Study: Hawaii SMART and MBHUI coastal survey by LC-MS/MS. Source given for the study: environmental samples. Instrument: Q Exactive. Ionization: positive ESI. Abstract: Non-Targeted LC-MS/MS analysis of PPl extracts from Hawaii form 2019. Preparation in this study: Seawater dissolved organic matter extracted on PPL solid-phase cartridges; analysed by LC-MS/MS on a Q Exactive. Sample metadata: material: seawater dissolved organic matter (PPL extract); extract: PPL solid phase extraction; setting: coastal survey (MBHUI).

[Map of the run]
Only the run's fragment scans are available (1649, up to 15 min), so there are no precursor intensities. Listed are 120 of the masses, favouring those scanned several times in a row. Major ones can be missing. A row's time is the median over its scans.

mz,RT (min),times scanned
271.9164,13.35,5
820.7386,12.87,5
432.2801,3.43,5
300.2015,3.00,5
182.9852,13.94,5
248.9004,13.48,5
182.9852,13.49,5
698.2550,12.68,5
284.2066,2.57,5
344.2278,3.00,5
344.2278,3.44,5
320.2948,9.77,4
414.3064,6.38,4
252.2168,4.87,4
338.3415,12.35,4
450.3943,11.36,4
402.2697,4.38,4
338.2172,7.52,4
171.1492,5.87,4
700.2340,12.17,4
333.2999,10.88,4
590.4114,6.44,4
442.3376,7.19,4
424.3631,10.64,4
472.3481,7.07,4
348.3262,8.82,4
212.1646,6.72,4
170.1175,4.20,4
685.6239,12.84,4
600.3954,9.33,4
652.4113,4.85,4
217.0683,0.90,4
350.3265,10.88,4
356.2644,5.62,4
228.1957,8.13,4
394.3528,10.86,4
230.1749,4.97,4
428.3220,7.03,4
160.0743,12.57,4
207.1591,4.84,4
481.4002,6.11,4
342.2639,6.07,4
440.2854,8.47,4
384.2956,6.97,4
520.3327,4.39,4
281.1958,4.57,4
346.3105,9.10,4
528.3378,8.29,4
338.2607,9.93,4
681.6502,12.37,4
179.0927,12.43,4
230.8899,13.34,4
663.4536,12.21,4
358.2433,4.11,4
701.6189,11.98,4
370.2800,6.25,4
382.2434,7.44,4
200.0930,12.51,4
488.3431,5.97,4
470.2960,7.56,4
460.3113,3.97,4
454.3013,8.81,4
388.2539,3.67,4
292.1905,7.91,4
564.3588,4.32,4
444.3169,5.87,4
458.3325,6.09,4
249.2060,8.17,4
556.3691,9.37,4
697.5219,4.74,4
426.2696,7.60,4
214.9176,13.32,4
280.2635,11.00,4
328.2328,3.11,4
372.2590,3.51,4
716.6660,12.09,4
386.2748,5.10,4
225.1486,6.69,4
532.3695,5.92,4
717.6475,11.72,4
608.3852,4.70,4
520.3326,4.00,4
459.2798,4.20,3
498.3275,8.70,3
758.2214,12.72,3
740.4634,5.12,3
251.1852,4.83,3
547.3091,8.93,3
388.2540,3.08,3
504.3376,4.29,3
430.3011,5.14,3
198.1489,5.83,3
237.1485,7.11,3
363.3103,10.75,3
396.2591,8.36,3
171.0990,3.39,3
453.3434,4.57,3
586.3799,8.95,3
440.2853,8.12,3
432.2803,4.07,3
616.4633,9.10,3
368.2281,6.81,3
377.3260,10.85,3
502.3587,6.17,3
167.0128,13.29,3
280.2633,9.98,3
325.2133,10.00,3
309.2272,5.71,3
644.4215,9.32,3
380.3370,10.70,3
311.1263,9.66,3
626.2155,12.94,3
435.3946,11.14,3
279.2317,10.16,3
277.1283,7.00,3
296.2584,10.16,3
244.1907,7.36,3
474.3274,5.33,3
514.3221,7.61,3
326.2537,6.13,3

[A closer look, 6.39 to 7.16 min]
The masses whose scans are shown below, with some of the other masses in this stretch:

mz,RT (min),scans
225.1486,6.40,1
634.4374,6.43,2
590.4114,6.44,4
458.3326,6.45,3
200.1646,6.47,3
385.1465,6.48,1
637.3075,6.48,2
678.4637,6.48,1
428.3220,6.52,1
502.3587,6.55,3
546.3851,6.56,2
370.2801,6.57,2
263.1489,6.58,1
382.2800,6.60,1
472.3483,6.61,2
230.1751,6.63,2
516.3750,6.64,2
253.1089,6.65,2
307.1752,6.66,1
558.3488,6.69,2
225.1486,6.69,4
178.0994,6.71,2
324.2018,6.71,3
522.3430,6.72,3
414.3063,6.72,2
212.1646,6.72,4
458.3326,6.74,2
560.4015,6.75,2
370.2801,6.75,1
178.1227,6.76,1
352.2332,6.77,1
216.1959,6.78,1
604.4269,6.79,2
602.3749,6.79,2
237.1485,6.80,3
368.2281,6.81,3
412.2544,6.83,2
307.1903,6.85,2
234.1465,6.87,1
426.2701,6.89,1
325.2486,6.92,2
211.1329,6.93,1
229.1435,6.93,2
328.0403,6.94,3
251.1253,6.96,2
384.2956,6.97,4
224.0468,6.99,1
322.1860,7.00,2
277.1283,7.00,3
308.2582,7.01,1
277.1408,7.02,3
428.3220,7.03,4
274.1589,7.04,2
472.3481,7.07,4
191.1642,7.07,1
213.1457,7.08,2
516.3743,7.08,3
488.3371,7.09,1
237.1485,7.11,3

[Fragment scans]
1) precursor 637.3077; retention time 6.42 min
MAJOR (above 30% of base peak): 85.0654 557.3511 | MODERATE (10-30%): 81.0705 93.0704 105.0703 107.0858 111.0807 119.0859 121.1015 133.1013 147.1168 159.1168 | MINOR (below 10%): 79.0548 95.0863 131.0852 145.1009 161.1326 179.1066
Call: Small ions: 133.1013 C10H13+, 119.0859 C9H11+, 107.0858 C8H11+, 93.0704 C7H9+, 85.0654 C5H9O+. No formula scored well. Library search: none.

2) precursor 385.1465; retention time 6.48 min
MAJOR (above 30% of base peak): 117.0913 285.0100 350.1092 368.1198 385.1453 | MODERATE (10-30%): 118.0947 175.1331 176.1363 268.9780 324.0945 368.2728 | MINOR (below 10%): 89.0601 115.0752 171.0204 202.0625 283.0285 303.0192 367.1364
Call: Small ions: 117.0913 C6H13O2+. Candidate ion formulas, none certain: C16H26N4O3PS+ 0.34. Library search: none.

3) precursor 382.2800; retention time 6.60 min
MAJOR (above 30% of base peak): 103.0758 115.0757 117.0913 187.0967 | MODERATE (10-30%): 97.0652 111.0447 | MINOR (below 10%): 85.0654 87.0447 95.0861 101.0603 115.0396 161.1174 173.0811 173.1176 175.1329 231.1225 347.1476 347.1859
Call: Ion C18H40NO7+, likely [M+NH4]+ of C18H36O7; structure open. This scan alone may not settle the call.

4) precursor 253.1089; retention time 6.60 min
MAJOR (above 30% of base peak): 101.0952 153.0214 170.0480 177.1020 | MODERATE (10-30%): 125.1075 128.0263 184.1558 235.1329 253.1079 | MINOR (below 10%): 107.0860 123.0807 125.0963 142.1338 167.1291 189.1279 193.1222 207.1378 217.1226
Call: Small ions: 125.1075 C7H13N2+, 125.0963 C8H13O+, 123.0807 C8H11O+, 107.0860 C8H11+. No formula scored well. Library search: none.

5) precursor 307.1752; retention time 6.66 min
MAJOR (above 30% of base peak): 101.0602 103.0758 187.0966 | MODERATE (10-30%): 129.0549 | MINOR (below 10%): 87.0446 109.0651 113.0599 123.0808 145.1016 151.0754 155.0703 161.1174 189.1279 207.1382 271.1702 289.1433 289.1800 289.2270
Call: Assigned product ions: 187.0966 C9H15O4+, 103.0758 C5H11O2+, 101.0602 C5H9O2+. Ion C14H27O7+, likely [M+H]+ of C14H26O7; structure open.

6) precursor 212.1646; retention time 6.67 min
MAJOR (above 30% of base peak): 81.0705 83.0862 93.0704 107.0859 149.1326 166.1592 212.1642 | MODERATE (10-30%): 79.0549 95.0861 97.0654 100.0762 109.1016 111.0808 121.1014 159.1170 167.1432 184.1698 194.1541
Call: Assigned ions: 166.1592 C11H20N+, 149.1326 C11H17+, 107.0859 C8H11+, 93.0704 C7H9+, 83.0862 C6H11+, 81.0705 C6H9+. Ion formula C12H22NO2+; adduct and structure open.

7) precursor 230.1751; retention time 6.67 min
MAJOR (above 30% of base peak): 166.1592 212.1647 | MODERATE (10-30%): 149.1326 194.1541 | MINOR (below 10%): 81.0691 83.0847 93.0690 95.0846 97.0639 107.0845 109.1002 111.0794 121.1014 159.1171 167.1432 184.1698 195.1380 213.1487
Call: Assigned ions: 212.1647 C12H22NO2+, 194.1541 C12H20NO+, 166.1592 C11H20N+, 149.1326 C11H17+. Ion C12H24NO3+, likely [M+H]+ of C12H23NO3; structure open.
Candidates for C12H23NO3 [M+H]+, with the chance of each:
  21% 12-amino-12-oxododecanoic acid, NC(=O)CCCCCCCCCCC(=O)O (in silico)
  79% none of these

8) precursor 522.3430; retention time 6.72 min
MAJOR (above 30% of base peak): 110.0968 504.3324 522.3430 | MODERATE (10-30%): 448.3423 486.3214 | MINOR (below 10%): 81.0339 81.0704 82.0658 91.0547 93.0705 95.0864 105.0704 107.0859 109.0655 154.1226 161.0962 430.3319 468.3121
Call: Assigned product ions: 504.3324 C29H46NO6+, 486.3214 C29H44NO5+, 110.0968 C7H12N+. Ion formula C29H48NO7+; adduct and structure open.

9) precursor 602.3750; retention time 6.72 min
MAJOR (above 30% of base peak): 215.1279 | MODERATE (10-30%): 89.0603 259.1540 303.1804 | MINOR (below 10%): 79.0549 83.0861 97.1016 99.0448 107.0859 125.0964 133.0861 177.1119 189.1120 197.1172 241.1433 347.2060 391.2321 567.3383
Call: Peaks explained: 259.1540 C13H23O5+, 215.1279 C11H19O4+. Ion C27H56NO13+, likely [M+NH4]+ of C27H52O13; structure open.
Candidates for C27H52O13 [M+NH4]+, with the chance of each:
  15% O=C(O)CCCCCCCC(=O)OCCOCCOCCOCCOCCOCCOCCOCCOCCO (in silico)
  7% O=C(CCCCCCCC(=O)OCCOCCOCCOCCOCCO)OCCOCCOCCOCCO (in silico)
  78% none of these

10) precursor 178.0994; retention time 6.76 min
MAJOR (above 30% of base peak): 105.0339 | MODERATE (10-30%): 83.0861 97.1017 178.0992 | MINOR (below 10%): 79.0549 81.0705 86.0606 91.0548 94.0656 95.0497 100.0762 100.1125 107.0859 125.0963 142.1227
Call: Peaks explained: 100.0762 C5H10NO+, 97.1017 C7H13+, 83.0861 C6H11+. [M+H]+ of C8H16ClNO; best candidate, uncertain: 8-chlorooctanamide, NC(=O)CCCCCCCCl.
Candidates for C8H16ClNO [M+H]+, with the chance of each:
  57% 8-chlorooctanamide, NC(=O)CCCCCCCCl
  43% none of these

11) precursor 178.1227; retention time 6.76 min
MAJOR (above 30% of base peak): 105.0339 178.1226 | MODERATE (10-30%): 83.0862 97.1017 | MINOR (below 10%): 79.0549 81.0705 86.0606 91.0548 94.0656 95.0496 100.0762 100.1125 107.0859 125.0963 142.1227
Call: Assigned ions: 125.0963 C8H13O+, 105.0339 C7H5O+, 100.0762 C5H10NO+, 97.1017 C7H13+, 83.0862 C6H11+. Ion formula C11H16NO+; adduct and structure open.

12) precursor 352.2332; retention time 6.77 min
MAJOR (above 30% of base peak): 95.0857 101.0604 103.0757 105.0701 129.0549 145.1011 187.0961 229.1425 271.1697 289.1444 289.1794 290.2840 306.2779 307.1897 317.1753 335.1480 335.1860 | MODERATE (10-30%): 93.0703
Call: Ion formula C16H34NO7+; adduct and structure open. This scan alone may not settle the call.

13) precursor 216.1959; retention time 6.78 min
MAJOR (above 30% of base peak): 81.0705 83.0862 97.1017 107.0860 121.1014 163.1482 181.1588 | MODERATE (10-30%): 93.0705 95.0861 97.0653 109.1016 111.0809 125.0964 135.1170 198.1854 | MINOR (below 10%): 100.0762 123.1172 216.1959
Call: Assigned product ions: 163.1482 C12H19+, 83.0862 C6H11+. Ion formula C12H26NO2+; adduct and structure open.

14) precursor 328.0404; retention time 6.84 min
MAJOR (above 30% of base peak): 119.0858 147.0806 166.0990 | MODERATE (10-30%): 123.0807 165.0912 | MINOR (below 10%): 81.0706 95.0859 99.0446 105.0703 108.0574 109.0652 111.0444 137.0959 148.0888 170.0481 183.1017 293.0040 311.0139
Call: Small ions: 123.0807 C8H11O+, 119.0858 C9H11+, 109.0652 C7H9O+, 105.0703 C8H9+. Candidate ion formulas, none certain: C14H15ClNO4S+ 0.38. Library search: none.

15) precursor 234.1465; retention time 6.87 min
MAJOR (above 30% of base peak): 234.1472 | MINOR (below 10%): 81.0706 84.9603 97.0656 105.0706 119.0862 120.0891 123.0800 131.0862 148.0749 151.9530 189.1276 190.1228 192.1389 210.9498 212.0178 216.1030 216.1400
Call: Ion formula C12H21NNaO2+; adduct and structure open. This ion alone may not settle the call.

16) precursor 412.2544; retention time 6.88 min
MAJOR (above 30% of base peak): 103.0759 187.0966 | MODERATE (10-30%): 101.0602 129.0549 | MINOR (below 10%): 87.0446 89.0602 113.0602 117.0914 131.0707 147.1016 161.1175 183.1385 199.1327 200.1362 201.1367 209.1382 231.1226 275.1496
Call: Assigned ions: 187.0966 C9H15O4+, 129.0549 C6H9O3+, 103.0759 C5H11O2+, 101.0602 C5H9O2+. Best ion formula, uncertain: C18H38NO9+.

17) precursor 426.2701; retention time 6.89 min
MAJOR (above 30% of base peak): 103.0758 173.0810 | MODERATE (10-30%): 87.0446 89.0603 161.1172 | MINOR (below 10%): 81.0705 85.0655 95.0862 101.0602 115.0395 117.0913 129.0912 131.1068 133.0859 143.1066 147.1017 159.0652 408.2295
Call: Best ion formula, uncertain: C19H40NO9+. This spectrum alone may not be enough to confirm it.

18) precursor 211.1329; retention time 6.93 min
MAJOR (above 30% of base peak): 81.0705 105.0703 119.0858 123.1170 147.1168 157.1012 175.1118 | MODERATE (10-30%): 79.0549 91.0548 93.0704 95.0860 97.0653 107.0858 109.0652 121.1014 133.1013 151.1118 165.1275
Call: Losses from the precursor: 2 H2O to 175.1118, CH2O2 to 165.1275, 3 H2O to 157.1012, CH2O2 + H2O to 147.1168. Peaks explained: 175.1118 C12H15O+, 147.1168 C11H15+, 123.1170 C9H15+, 119.0858 C9H11+, 105.0703 C8H9+, 81.0705 C6H9+. Tentatively the lipid FA 12:2;O2 (C12H20O4, [M+H-H2O]+).

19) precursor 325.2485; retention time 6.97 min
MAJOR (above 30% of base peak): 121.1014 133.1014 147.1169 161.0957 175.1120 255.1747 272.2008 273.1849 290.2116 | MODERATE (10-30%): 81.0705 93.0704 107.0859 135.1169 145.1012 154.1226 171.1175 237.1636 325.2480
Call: Losses from the precursor: H2O + NH3 to 290.2116. Best ion formula, uncertain: C18H33N2O3+. This spectrum alone may not be enough to confirm it.

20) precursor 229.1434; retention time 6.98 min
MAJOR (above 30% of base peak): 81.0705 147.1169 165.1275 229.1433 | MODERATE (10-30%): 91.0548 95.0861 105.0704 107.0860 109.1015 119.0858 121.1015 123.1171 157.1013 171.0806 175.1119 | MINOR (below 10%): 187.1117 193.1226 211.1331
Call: Appears at about the same time as scan 18, and the two masses fit one molecule, C12H20O4, as [M+H-H2O]+ there and [M+H]+ here. Assigned ions: 165.1275 C11H17O+, 147.1169 C11H15+. Tentative: FA 12:2;O2 (C12H20O4, [M+H]+). Class: fatty acid.

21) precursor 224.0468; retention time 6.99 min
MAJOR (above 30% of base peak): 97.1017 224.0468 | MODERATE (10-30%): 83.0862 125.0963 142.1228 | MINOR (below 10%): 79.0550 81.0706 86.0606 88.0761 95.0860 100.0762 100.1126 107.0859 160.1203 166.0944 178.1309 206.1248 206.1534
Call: Small ions: 107.0859 C8H11+, 86.0606 C4H8NO+, 81.0706 C6H9+, 79.0550 C6H7+. No formula scored well. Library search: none.

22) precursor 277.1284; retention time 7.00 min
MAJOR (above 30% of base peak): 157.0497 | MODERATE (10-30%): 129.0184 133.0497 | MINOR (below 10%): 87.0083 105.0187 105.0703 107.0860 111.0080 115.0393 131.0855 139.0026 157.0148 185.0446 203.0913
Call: Assigned product ions: 203.0913 C9H15O5+, 157.0497 C7H9O4+, 133.0497 C5H9O4+, 129.0184 C5H5O4+, 115.0393 C5H7O3+, 105.0187 C3H5O4+. C12H20O7, seen as [M+H]+. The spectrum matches Triethyl citrate, CCOC(=O)CC(O)(CC(=O)OCC)C(=O)OCC (MSI level 2).

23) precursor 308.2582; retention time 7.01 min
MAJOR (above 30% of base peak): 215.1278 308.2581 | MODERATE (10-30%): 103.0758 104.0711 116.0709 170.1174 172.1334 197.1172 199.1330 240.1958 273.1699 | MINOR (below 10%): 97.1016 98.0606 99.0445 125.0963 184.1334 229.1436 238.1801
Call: Losses from the precursor: C5H8 to 240.1958. Ion formula C19H34NO2+; adduct and structure open. This scan alone may not settle the call. Much of the strong signal is not assigned to this ion.

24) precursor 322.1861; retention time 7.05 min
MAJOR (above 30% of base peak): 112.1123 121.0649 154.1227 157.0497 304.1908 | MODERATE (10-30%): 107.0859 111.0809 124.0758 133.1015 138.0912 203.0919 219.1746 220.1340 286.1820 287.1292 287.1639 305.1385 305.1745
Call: Best ion formula, uncertain: C14H28NO7+. This scan alone may not settle the call.

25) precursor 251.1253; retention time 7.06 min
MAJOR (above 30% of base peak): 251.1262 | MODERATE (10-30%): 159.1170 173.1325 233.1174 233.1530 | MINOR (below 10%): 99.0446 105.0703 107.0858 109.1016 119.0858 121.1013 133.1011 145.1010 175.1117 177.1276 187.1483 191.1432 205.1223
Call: Comes out with scan 18, and together they fit one molecule, C12H20O4, as [M+H-H2O]+ there and [M+Na]+ here. So this ion is probably C12H20NaO4+.

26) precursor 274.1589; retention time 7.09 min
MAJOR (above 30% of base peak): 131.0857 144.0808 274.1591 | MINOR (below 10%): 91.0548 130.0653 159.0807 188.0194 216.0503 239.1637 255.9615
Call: Fragments: 144.0808 C10H10N+, 131.0857 C10H11+. Ion C20H20N+, likely [M+H]+ of C20H19N; structure open.

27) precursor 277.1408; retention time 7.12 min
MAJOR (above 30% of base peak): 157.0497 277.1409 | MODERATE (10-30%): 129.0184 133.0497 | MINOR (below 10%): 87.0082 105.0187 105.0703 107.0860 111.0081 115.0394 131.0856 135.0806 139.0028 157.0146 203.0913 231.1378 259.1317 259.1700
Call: Ion C14H22NaO4+, likely [M+Na]+ of C14H22O4; structure open. This scan alone may not settle the call.

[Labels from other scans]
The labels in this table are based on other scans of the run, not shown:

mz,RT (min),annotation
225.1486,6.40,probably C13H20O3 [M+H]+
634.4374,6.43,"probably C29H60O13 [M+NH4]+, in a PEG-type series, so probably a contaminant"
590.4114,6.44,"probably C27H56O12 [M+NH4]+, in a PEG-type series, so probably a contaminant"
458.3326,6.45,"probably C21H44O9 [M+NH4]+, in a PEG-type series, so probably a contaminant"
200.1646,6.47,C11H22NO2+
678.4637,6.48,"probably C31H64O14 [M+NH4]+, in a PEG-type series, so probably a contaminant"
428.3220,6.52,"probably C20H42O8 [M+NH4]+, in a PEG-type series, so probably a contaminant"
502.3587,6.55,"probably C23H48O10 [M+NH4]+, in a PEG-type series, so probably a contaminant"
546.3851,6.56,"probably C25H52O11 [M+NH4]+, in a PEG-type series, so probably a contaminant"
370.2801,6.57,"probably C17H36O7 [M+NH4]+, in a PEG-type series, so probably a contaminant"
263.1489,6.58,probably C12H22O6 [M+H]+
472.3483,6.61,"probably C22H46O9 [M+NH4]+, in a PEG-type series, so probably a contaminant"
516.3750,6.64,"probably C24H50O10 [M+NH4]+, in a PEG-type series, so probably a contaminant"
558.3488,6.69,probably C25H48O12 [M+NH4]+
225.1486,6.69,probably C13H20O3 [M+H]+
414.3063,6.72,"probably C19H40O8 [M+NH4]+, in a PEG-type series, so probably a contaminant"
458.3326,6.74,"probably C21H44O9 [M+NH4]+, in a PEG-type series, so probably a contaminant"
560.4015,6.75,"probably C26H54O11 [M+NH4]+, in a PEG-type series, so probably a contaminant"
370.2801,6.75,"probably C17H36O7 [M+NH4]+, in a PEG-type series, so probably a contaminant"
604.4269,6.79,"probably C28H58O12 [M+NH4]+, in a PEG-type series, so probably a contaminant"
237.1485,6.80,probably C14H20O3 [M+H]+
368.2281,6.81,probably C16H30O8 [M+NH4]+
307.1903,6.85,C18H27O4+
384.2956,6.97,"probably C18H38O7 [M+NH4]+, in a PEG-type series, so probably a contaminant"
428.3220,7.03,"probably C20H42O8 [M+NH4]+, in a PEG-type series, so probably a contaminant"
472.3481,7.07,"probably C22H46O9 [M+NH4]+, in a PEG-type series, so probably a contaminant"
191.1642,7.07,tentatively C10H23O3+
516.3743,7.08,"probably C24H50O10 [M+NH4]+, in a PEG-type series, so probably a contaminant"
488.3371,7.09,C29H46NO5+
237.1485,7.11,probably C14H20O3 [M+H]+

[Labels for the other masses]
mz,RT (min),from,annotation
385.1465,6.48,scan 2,unknown
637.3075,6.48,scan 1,unknown
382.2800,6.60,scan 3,probably C18H36O7 [M+NH4]+
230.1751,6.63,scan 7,probably C12H23NO3 [M+H]+
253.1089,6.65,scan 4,unknown
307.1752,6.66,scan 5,probably C14H26O7 [M+H]+
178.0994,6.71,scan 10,"tentatively 8-chlorooctanamide, C8H16ClNO [M+H]+"
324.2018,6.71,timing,probably [M+NH4]+ of the molecule that gives 307.1752 (C14H26O7)
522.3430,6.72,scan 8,C29H48NO7+
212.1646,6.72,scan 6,C12H22NO2+
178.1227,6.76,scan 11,C11H16NO+
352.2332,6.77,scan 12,probably C16H34NO7+
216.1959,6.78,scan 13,C12H26NO2+
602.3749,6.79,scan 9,probably C27H52O13 [M+NH4]+
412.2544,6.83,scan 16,tentatively C18H38NO9+
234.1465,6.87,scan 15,probably C12H21NNaO2+
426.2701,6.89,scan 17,tentatively C19H40NO9+
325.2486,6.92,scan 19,tentatively C18H33N2O3+
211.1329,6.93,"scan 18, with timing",probably [M+H-H2O]+ of the molecule that gives 229.1435 (tentatively FA 12:2;O2 or an isomer)
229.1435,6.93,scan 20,"tentatively FA 12:2;O2 or an isomer, C12H20O4 [M+H]+"
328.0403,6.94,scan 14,unknown
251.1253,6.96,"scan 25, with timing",probably [M+Na]+ of the molecule that gives 229.1435 (tentatively FA 12:2;O2 or an isomer)
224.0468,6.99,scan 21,unknown
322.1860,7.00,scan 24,tentatively C14H28NO7+
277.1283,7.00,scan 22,"putatively Triethyl citrate, C12H20O7 [M+H]+, usually a lab contaminant"
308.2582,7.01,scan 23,probably C19H34NO2+ (the spectrum may be mixed)
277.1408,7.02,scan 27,probably C14H22O4 [M+Na]+
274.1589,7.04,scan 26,probably C20H19N [M+H]+
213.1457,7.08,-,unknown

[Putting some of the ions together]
- At 6.66 min, 2 masses probably come from one molecule, C14H26O7: 307.1752 [M+H]+ and 324.2018 [M+NH4]+.
- At 6.93 min, 3 masses probably come from one molecule, tentatively FA 12:2;O2 or an isomer (C12H20O4): 229.1435 [M+H]+, 251.1253 [M+Na]+ and 211.1329 [M+H-H2O]+.